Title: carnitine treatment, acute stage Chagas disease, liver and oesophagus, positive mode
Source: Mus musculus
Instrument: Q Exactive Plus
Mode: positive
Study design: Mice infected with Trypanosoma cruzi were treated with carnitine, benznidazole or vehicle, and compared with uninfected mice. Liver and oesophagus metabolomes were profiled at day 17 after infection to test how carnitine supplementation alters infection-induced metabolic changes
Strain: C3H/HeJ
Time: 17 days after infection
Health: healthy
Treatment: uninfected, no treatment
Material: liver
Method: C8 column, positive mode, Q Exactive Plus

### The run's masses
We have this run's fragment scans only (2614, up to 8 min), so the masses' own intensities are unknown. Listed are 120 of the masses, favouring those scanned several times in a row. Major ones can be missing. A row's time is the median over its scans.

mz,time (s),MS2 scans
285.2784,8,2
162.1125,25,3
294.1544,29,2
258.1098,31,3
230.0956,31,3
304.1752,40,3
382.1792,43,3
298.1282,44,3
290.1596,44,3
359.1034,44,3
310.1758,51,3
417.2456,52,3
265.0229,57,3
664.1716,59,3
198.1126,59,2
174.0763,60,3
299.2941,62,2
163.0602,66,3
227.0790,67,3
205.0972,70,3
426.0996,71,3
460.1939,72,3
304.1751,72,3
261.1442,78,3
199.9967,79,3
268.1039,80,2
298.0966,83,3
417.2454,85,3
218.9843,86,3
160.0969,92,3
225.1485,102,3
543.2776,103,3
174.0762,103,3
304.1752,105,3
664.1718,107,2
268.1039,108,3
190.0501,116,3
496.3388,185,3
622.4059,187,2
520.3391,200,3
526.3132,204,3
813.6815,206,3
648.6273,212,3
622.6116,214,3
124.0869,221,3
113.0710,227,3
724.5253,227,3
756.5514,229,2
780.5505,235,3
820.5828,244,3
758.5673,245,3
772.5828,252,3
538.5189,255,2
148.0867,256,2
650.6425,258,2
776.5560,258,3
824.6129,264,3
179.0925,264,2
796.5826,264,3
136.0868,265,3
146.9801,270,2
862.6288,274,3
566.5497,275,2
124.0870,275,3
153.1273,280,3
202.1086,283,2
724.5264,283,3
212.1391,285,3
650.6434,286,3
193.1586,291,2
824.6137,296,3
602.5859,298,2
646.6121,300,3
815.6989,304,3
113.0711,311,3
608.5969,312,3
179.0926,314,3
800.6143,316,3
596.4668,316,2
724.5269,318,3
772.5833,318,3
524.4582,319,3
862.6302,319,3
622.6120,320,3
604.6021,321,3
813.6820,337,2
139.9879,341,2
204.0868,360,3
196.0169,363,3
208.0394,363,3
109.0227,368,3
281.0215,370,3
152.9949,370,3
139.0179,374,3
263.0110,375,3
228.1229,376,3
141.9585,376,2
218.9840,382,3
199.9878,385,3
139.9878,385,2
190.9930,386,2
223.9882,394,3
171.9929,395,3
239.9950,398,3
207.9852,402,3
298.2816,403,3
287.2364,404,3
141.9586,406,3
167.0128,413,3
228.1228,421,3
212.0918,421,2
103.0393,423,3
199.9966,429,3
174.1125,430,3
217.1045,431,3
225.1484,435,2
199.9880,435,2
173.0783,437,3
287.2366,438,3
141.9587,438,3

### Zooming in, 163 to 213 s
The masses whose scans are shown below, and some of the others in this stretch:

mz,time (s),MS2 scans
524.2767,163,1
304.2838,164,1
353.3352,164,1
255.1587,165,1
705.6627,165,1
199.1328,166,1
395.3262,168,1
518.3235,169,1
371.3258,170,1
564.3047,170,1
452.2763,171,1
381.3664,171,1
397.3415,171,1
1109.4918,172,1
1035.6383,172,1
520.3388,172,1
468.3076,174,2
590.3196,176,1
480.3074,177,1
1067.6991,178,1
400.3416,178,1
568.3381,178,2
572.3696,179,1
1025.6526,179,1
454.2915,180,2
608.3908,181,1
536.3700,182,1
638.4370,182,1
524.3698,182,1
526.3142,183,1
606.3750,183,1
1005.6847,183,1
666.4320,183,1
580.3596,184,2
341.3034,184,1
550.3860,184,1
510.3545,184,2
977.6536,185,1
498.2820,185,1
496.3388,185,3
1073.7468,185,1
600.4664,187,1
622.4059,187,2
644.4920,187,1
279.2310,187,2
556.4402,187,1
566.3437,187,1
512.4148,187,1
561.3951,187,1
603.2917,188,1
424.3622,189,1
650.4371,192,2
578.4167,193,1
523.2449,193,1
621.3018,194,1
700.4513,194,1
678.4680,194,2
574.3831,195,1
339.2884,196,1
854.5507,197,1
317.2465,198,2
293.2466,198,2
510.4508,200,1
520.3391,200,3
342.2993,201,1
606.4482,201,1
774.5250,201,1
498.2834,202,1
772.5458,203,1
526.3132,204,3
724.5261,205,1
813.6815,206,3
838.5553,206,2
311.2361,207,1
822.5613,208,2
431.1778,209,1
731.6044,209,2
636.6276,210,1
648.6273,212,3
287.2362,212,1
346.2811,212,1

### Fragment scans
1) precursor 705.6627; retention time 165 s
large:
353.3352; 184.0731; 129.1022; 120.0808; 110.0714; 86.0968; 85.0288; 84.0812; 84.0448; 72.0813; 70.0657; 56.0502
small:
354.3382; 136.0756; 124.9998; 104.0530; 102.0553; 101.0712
Possibly a dimer of the ion at 353.3352. Low-mass fragments fit 120.0808 C8H10N+, 102.0553 C4H8NO2+, 101.0712 C4H9N2O+, 86.0968 C5H12N+, 85.0288 C4H5O2+, 84.0812 C5H10N+, 84.0448 C4H6NO+, 72.0813 C4H10N+, 70.0657 C4H8N+, 56.0502 C3H6N+. Possible markers: 120.0808 (phenylalanine immonium), 84.0812 (lysine or pipecolate immonium), 84.0448 (glutamate or glutamine fragment). Formula: undetermined. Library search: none.

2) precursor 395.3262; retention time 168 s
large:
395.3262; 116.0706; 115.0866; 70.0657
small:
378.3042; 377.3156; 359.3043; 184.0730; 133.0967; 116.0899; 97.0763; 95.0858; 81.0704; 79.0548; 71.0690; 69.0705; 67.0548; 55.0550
Ion C23H43N2O3+, likely [M+H]+ of C23H42N2O3; structure open. Confidence 0.97. Likely class: Carboxylic acids and derivatives.
Assigned peaks:
  67.0548 C5H7+
  69.0705 C5H9+
  70.0657 C4H8N+
  81.0704 C6H9+
  95.0858 C7H11+
  115.0866 C5H11N2O+
  116.0706 C5H10NO2+
  133.0967 C5H13N2O2+
  377.3156 C23H41N2O2+
  395.3262 C23H43N2O3+ precursor

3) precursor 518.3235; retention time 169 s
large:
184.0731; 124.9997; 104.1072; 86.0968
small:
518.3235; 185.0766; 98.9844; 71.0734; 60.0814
Lipid: LPC 18:3 (C26H48NO7P, [M+H]+).
Assigned peaks:
  60.0814 C3H10N+
  86.0968 C5H12N+
  104.1072 C5H14NO+
  124.9997 C2H6O4P+
  184.0731 C5H15NO4P+
  518.3235 C26H49NO7P+ precursor

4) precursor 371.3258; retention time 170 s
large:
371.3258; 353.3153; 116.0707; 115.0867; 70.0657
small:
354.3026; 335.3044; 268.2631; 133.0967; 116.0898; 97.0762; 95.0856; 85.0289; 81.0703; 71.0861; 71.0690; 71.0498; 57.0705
Level 3: C21H42N2O3 | [M+H]+ | Ornithine-C16:0 or isomer | CCCCCCCCCCCCCCCC(=O)NC(CCCN)C(=O)O Chain isomers are possible.
Assigned peaks:
  57.0705 C4H9+
  70.0657 C4H8N+
  71.0498 C4H7O+
  71.0861 C5H11+
  81.0703 C6H9+
  95.0856 C7H11+
  97.0762 C5H9N2+
  115.0867 C5H11N2O+
  116.0707 C5H10NO2+
  133.0967 C5H13N2O2+
  371.3258 C21H43N2O3+ precursor

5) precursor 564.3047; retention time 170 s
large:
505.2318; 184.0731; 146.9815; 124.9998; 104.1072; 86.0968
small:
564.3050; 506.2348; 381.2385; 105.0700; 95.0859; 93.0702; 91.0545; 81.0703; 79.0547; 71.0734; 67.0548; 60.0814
Composition C28H48NNaO7P+; not identified further. Confidence 0.98.
Assigned peaks:
  60.0814 C3H10N+
  67.0548 C5H7+
  79.0547 C6H7+
  86.0968 C5H12N+
  91.0545 C7H7+
  104.1072 C5H14NO+
  146.9815 C2H5NaO4P+
  505.2318 C25H39NaO7P+
  564.3050 C28H48NNaO7P+ precursor

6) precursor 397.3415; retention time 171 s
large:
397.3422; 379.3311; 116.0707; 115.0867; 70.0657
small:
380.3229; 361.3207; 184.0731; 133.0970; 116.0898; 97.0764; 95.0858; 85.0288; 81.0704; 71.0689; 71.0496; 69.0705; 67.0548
Ion C23H45N2O3+, likely [M+H]+ of C23H44N2O3; structure open. Confidence 0.97.
Assigned peaks:
  70.0657 C4H8N+
  85.0288 C4H5O2+
  115.0867 C5H11N2O+
  116.0707 C5H10NO2+
  133.0970 C5H13N2O2+
  379.3311 C23H43N2O2+
  397.3422 C23H45N2O3+ precursor

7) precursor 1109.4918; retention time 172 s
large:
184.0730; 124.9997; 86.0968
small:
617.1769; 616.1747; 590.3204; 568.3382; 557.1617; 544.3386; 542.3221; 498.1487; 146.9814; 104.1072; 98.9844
Low-mass fragments fit 104.1072 C5H14NO+, 86.0968 C5H12N+. Formula: undetermined. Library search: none.

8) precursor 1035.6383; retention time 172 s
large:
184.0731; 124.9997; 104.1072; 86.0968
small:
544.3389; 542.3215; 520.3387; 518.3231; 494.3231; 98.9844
Elutes with scan 3, and the two masses fit one molecule, C26H48NO7P, as [M+H]+ there and [2M+H]+ here. Probably LPC 18:3, C26H48NO7P, as [2M+H]+. Another ion of the same compound would help confirm this. Confidence 0.72.
Assigned peaks:
  86.0968 C5H12N+
  104.1072 C5H14NO+
  124.9997 C2H6O4P+
  184.0731 C5H15NO4P+
  518.3231 C26H49NO7P+

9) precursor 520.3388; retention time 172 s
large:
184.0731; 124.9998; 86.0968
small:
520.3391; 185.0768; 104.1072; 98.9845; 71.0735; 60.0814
lysophosphatidylcholine; LPC 18:2; C26H50NO7P; [M+H]+. Double-bond position and branching are not determined.
Assigned peaks:
  60.0814 C3H10N+
  86.0968 C5H12N+
  124.9998 C2H6O4P+
  184.0731 C5H15NO4P+
  520.3391 C26H51NO7P+ precursor

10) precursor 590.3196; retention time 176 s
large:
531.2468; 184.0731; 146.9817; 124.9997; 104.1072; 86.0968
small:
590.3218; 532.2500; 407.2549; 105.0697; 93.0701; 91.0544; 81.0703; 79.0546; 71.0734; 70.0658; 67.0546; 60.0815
Composition C30H50NNaO7P+; not identified further. Confidence 0.97.
Assigned peaks:
  60.0815 C3H10N+
  67.0546 C5H7+
  79.0546 C6H7+
  81.0703 C6H9+
  86.0968 C5H12N+
  91.0544 C7H7+
  93.0701 C7H9+
  104.1072 C5H14NO+
  146.9817 C2H5NaO4P+
  531.2468 C27H41NaO7P+
  590.3218 C30H50NNaO7P+ precursor

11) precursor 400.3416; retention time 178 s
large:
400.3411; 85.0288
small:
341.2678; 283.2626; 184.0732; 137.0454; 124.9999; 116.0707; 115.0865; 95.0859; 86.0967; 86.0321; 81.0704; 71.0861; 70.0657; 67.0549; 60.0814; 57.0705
Level 3: CAR 16:0 | C23H45NO4 | [M+H]+.
Assigned peaks:
  57.0705 C4H9+
  60.0814 C3H10N+
  70.0657 C4H8N+
  85.0288 C4H5O2+
  86.0967 C5H12N+
  400.3411 C23H46NO4+ precursor

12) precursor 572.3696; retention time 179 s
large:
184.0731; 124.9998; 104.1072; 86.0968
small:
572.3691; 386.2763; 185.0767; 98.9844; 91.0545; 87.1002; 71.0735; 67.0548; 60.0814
Composition C28H56NNaO7P+; not identified further. Another ion of the same compound would help confirm this. Confidence 0.92.
Assigned peaks:
  60.0814 C3H10N+
  86.0968 C5H12N+
  104.1072 C5H14NO+
  572.3691 C28H56NNaO7P+ precursor

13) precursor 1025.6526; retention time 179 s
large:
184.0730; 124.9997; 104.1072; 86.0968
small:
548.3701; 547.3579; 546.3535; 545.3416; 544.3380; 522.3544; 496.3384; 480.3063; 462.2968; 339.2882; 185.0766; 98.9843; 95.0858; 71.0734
Low-mass fragments fit 104.1072 C5H14NO+, 86.0968 C5H12N+. Possible markers: 104.1072 (choline). Formula: undetermined. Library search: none.

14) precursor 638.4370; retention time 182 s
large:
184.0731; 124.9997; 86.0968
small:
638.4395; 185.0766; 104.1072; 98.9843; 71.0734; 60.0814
Composition C32H65NO9P+; not identified further. Confidence 0.98.
Assigned peaks:
  60.0814 C3H10N+
  86.0968 C5H12N+
  124.9997 C2H6O4P+
  184.0731 C5H15NO4P+
  638.4395 C32H65NO9P+ precursor

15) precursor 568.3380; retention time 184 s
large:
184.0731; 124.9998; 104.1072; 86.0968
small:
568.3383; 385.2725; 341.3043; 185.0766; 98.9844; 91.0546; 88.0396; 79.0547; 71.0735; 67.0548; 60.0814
Level 3: LPC 22:6 | C30H50NO7P | [M+H]+. The chain is known only by its carbons and double bonds.
Assigned peaks:
  60.0814 C3H10N+
  86.0968 C5H12N+
  98.9844 H4O4P+
  104.1072 C5H14NO+
  124.9998 C2H6O4P+
  184.0731 C5H15NO4P+
  341.3043 C21H41O3+
  568.3383 C30H51NO7P+ precursor

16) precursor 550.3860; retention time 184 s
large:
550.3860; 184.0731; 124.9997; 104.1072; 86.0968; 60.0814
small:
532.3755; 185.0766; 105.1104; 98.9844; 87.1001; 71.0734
[M+H]+ of LPC 20:1, C28H56NO7P (rule-based lipid annotation).
Assigned peaks:
  60.0814 C3H10N+
  86.0968 C5H12N+
  104.1072 C5H14NO+
  124.9997 C2H6O4P+
  184.0731 C5H15NO4P+
  532.3755 C28H55NO6P+
  550.3860 C28H57NO7P+ precursor

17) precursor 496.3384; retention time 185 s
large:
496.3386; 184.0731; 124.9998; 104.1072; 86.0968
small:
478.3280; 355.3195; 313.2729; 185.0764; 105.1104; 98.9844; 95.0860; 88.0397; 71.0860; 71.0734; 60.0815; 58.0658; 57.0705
Composition C24H51NO7P+; not identified further. Confidence 1.00.
Assigned peaks:
  57.0705 C4H9+
  58.0658 C3H8N+
  60.0815 C3H10N+
  71.0860 C5H11+
  86.0968 C5H12N+
  88.0397 C3H6NO2+
  98.9844 H4O4P+
  104.1072 C5H14NO+
  124.9998 C2H6O4P+
  184.0731 C5H15NO4P+
  313.2729 C19H37O3+
  355.3195 C22H43O3+
  478.3280 C24H49NO6P+
  496.3386 C24H51NO7P+ precursor

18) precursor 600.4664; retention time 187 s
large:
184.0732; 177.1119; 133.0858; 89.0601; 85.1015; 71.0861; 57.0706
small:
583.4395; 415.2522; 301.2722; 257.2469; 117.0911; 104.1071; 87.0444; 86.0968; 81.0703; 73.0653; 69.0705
Composition C30H66NO10+; not identified further. Confidence 1.00.
Assigned peaks:
  57.0706 C4H9+
  69.0705 C5H9+
  71.0861 C5H11+
  73.0653 C4H9O+
  81.0703 C6H9+
  85.1015 C6H13+
  87.0444 C4H7O2+
  89.0601 C4H9O2+
  117.0911 C6H13O2+
  133.0858 C6H13O3+
  177.1119 C8H17O4+
  257.2469 C16H33O2+
  415.2522 C18H39O10+
  583.4395 C30H63O10+

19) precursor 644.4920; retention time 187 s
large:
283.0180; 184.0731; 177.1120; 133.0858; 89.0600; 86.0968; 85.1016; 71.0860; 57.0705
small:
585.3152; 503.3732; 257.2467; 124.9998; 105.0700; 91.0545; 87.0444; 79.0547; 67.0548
Low-mass fragments fit 105.0700 C8H9+, 91.0545 C7H7+, 89.0600 C4H9O2+, 87.0444 C4H7O2+, 86.0968 C5H12N+, 85.1016 C6H13+, 79.0547 C6H7+, 71.0860 C5H11+, 67.0548 C5H7+, 57.0705 C4H9+. Possible markers: 89.0600 (polyethylene glycol unit). Formula: undetermined. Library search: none.

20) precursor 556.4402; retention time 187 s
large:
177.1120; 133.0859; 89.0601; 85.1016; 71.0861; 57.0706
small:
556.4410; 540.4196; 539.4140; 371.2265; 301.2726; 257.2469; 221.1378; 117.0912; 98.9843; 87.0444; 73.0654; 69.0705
Likely Octaethylene glycol monododecyl ether, CCCCCCCCCCCCOCCOCCOCCOCCOCCOCCOCCOCCO or a close isomer (C28H58O9, [M+NH4]+). Confidence 0.73. Likely class: Organooxygen compounds.
Assigned peaks:
  57.0706 C4H9+
  69.0705 C5H9+
  71.0861 C5H11+
  73.0654 C4H9O+
  85.1016 C6H13+
  87.0444 C4H7O2+
  89.0601 C4H9O2+
  117.0912 C6H13O2+
  133.0859 C6H13O3+
  177.1120 C8H17O4+
  221.1378 C10H21O5+
  257.2469 C16H33O2+
  301.2726 C18H37O3+
  371.2265 C16H35O9+
  539.4140 C28H59O9+
  556.4410 C28H62NO9+ precursor

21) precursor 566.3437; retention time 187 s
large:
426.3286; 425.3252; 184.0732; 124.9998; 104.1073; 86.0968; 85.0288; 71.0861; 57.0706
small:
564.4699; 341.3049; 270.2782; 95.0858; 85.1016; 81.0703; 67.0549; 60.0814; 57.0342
Composition C27H53NO9P+; not identified further. Confidence 0.92.
Assigned peaks:
  57.0342 C3H5O+
  57.0706 C4H9+
  60.0814 C3H10N+
  67.0549 C5H7+
  71.0861 C5H11+
  81.0703 C6H9+
  85.0288 C4H5O2+
  85.1016 C6H13+
  86.0968 C5H12N+
  95.0858 C7H11+
  104.1073 C5H14NO+
  124.9998 C2H6O4P+
  184.0732 C5H15NO4P+
  270.2782 C17H36NO+
  341.3049 C21H41O3+
  425.3252 C25H45O5+

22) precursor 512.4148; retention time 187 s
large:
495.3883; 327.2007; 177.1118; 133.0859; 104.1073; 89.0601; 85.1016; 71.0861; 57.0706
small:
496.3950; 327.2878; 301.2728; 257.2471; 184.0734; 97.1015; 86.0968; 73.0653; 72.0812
Composition C26H58NO8+; not identified further. Confidence 1.00. Likely class: Organooxygen compounds.
Assigned peaks:
  57.0706 C4H9+
  71.0861 C5H11+
  73.0653 C4H9O+
  85.1016 C6H13+
  89.0601 C4H9O2+
  97.1015 C7H13+
  133.0859 C6H13O3+
  177.1118 C8H17O4+
  257.2471 C16H33O2+
  327.2007 C14H31O8+
  495.3883 C26H55O8+

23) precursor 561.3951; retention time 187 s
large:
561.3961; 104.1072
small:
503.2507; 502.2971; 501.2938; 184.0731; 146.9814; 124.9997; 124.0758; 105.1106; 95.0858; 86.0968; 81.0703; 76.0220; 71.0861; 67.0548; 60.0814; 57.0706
Comes out with scan 20, and together they fit one molecule, C28H58O9, as [M+NH4]+ there and [M+Na]+ here. Going by this scan only: Low-mass fragments fit 104.1072 C5H14NO+, 95.0858 C7H11+, 86.0968 C5H12N+, 81.0703 C6H9+, 71.0861 C5H11+, 67.0548 C5H7+, 60.0814 C3H10N+, 57.0706 C4H9+. Possible markers: 104.1072 (choline). Formula: undetermined. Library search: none.

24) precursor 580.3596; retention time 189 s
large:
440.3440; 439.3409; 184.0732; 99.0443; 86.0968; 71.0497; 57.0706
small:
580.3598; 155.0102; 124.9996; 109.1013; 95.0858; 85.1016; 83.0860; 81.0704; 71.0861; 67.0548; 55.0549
Composition C28H55NO9P+; not identified further. Confidence 0.93.
Assigned peaks:
  55.0549 C4H7+
  57.0706 C4H9+
  67.0548 C5H7+
  71.0497 C4H7O+
  71.0861 C5H11+
  81.0704 C6H9+
  83.0860 C6H11+
  85.1016 C6H13+
  86.0968 C5H12N+
  95.0858 C7H11+
  99.0443 C5H7O2+
  109.1013 C8H13+
  124.9996 C2H6O4P+
  155.0102 C3H8O5P+
  184.0732 C5H15NO4P+
  439.3409 C26H47O5+
  580.3598 C28H55NO9P+ precursor

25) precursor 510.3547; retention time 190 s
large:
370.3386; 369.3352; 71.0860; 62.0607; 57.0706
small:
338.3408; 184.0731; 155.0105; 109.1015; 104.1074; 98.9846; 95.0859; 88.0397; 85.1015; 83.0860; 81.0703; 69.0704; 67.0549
Composition C25H53NO7P+; not identified further. Confidence 1.00. Likely class: Glycerophospholipids.
Assigned peaks:
  57.0706 C4H9+
  62.0607 C2H8NO+
  67.0549 C5H7+
  69.0704 C5H9+
  71.0860 C5H11+
  81.0703 C6H9+
  83.0860 C6H11+
  85.1015 C6H13+
  88.0397 C3H6NO2+
  95.0859 C7H11+
  98.9846 H4O4P+
  104.1074 C5H14NO+
  109.1015 C8H13+
  155.0105 C3H8O5P+
  184.0731 C5H15NO4P+
  338.3408 C22H44NO+
  369.3352 C23H45O3+

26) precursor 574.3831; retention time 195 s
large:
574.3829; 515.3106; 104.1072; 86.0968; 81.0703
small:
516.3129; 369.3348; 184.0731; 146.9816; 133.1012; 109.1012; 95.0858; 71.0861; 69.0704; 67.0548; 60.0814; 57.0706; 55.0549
Ion C28H58NNaO7P+, likely [M+Na]+ of C28H58NO7P; structure open. Confidence 0.95. Likely class: Glycerophospholipids.
Assigned peaks:
  55.0549 C4H7+
  57.0706 C4H9+
  60.0814 C3H10N+
  67.0548 C5H7+
  69.0704 C5H9+
  71.0861 C5H11+
  81.0703 C6H9+
  86.0968 C5H12N+
  95.0858 C7H11+
  104.1072 C5H14NO+
  109.1012 C8H13+
  133.1012 C10H13+
  146.9816 C2H5NaO4P+
  369.3348 C23H45O3+
  515.3106 C25H49NaO7P+
  574.3829 C28H58NNaO7P+ precursor

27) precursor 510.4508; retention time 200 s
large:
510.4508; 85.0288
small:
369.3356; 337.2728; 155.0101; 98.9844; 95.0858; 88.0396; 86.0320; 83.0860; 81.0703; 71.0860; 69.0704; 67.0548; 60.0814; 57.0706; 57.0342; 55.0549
Fragments are those of a acylcarnitine. Mass fits CAR 24:1, C31H59NO4, as [M+H]+. The chain is known only by its carbons and double bonds.
Assigned peaks:
  57.0342 C3H5O+
  60.0814 C3H10N+
  67.0548 C5H7+
  69.0704 C5H9+
  81.0703 C6H9+
  85.0288 C4H5O2+
  88.0396 C3H6NO2+
  95.0858 C7H11+
  337.2728 C21H37O3+
  369.3356 C23H45O3+
  510.4508 C31H60NO4+ precursor

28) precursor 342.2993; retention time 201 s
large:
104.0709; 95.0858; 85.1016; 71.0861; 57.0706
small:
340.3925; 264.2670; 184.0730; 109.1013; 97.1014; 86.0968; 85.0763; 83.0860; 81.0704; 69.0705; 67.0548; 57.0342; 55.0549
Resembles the [M+H]+ spectrum of C16-HSL (CCCCCCCCCCCCCCCC(=O)NC1CCOC1=O, m/z 340.2846); the precursor differs by +H2. So [M+H]+ of C20H39NO3. The formula is firmer than the structure.
Assigned peaks:
  55.0549 C4H7+
  57.0706 C4H9+
  67.0548 C5H7+
  69.0705 C5H9+
  71.0861 C5H11+
  81.0704 C6H9+
  83.0860 C6H11+
  85.1016 C6H13+
  95.0858 C7H11+
  97.1014 C7H13+
  104.0709 C4H10NO2+
  109.1013 C8H13+

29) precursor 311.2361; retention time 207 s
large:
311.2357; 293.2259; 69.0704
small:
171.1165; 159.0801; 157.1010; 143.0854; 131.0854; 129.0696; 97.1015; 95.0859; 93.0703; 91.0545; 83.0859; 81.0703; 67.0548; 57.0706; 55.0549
Ion formula probably C22H31O+. Confidence 0.75.
Assigned peaks:
  55.0549 C4H7+
  57.0706 C4H9+
  67.0548 C5H7+
  69.0704 C5H9+
  81.0703 C6H9+
  83.0859 C6H11+
  91.0545 C7H7+
  93.0703 C7H9+
  95.0859 C7H11+
  97.1015 C7H13+
  129.0696 C10H9+
  131.0854 C10H11+
  143.0854 C11H11+
  157.1010 C12H13+
  159.0801 C11H11O+
  171.1165 C13H15+
  293.2259 C22H29+
  311.2357 C22H31O+ precursor

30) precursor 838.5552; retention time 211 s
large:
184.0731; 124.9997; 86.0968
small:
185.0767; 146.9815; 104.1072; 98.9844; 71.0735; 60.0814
Ion formula probably C44H82NNaO10P+. Another ion of the same compound would help confirm this. Confidence 0.74.
Assigned peaks:
  60.0814 C3H10N+
  86.0968 C5H12N+

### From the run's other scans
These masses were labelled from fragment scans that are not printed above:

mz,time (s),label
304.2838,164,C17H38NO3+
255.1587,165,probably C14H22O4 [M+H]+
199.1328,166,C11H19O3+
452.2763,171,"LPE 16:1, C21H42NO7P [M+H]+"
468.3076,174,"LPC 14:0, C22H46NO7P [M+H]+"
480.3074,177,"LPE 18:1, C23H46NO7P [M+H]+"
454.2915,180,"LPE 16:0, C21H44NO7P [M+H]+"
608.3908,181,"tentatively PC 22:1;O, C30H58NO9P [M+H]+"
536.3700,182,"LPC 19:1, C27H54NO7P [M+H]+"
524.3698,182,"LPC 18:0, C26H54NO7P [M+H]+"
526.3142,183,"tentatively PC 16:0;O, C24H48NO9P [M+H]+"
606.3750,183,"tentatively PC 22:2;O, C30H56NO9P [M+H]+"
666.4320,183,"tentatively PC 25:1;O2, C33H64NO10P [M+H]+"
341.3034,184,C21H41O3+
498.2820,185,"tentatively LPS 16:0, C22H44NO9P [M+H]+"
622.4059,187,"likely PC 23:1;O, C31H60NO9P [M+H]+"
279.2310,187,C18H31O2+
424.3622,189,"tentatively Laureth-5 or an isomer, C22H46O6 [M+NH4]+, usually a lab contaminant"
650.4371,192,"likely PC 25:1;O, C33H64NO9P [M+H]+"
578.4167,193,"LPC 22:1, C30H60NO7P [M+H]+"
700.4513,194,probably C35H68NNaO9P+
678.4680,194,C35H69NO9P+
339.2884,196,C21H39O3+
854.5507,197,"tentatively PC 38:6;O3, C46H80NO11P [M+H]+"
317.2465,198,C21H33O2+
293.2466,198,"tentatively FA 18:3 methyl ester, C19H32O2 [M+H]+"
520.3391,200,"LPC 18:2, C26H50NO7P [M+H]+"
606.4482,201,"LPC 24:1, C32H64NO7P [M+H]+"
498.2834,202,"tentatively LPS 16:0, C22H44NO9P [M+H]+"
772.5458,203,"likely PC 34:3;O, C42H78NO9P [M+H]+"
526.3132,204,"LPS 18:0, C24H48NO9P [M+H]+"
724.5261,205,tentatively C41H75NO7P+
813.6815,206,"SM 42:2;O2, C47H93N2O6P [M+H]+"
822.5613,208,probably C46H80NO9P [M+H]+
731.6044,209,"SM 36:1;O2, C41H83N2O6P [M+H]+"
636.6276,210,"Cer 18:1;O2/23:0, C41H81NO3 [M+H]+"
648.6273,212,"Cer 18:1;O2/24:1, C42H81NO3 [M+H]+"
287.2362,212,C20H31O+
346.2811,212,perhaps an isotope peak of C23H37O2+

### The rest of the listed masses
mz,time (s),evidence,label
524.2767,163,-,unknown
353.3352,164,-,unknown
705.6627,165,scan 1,unknown
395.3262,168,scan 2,probably C23H42N2O3 [M+H]+
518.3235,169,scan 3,"LPC 18:3, C26H48NO7P [M+H]+"
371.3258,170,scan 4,"tentatively Ornithine-C16:0 or an isomer, C21H42N2O3 [M+H]+"
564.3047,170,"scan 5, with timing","C28H48NNaO7P+, though it may just be [M+2Na-H]+ of the molecule that gives 520.3388 (LPC 18:2)"
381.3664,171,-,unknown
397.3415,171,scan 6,probably C23H44N2O3 [M+H]+
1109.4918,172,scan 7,unknown
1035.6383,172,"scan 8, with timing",probably [2M+H]+ of the molecule that gives 518.3235 (LPC 18:3)
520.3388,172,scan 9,"LPC 18:2, C26H50NO7P [M+H]+"
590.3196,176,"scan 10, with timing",probably [M+Na]+ of the molecule that gives 568.3381 (LPC 22:6)
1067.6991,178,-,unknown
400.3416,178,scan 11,"CAR 16:0, C23H45NO4 [M+H]+"
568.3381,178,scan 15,"LPC 22:6, C30H50NO7P [M+H]+"
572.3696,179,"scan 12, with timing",probably [M+Na]+ of the molecule that gives 550.3860 (LPC 20:1)
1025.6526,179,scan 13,unknown
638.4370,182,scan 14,C32H65NO9P+
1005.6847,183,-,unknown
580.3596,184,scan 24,C28H55NO9P+
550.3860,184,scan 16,"LPC 20:1, C28H56NO7P [M+H]+"
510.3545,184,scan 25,C25H53NO7P+
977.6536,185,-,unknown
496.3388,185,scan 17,C24H51NO7P+
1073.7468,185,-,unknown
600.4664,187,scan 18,"C30H66NO10+, in a PEG-type series, so probably a contaminant"
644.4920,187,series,"likely an ethoxylated polymer, in a series 44.026 Da apart in neutral mass"
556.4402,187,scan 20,"likely Octaethylene glycol monododecyl ether or an isomer, C28H58O9 [M+NH4]+, usually a lab contaminant"
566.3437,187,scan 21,C27H53NO9P+
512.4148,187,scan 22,"C26H58NO8+, in a PEG-type series, so probably a contaminant"
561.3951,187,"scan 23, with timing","probably [M+Na]+ of the molecule that gives 556.4402 (likely Octaethylene glycol monododecyl ether or an isomer), usually a lab contaminant"
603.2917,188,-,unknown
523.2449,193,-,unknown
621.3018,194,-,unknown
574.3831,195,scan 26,probably C28H58NO7P [M+Na]+
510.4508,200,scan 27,"CAR 24:1, C31H59NO4 [M+H]+"
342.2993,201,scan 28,probably C20H39NO3 [M+H]+
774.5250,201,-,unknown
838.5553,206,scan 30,tentatively C44H82NNaO10P+
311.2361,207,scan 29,tentatively C22H31O+
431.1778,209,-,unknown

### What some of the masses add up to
- At 169 s, 2 masses probably come from one molecule, LPC 18:3 (C26H48NO7P): 518.3235 [M+H]+ and 1035.6383 [2M+H]+.
- At 178 s, 2 masses probably come from one molecule, LPC 22:6 (C30H50NO7P): 568.3381 [M+H]+ and 590.3196 [M+Na]+.
- At 184 s, 2 masses probably come from one molecule, LPC 20:1 (C28H56NO7P): 550.3860 [M+H]+ and 572.3696 [M+Na]+.
- At 187 s, 2 masses probably come from one molecule, likely Octaethylene glycol monododecyl ether or an isomer (C28H58O9), usually a lab contaminant: 556.4402 [M+NH4]+ and 561.3951 [M+Na]+.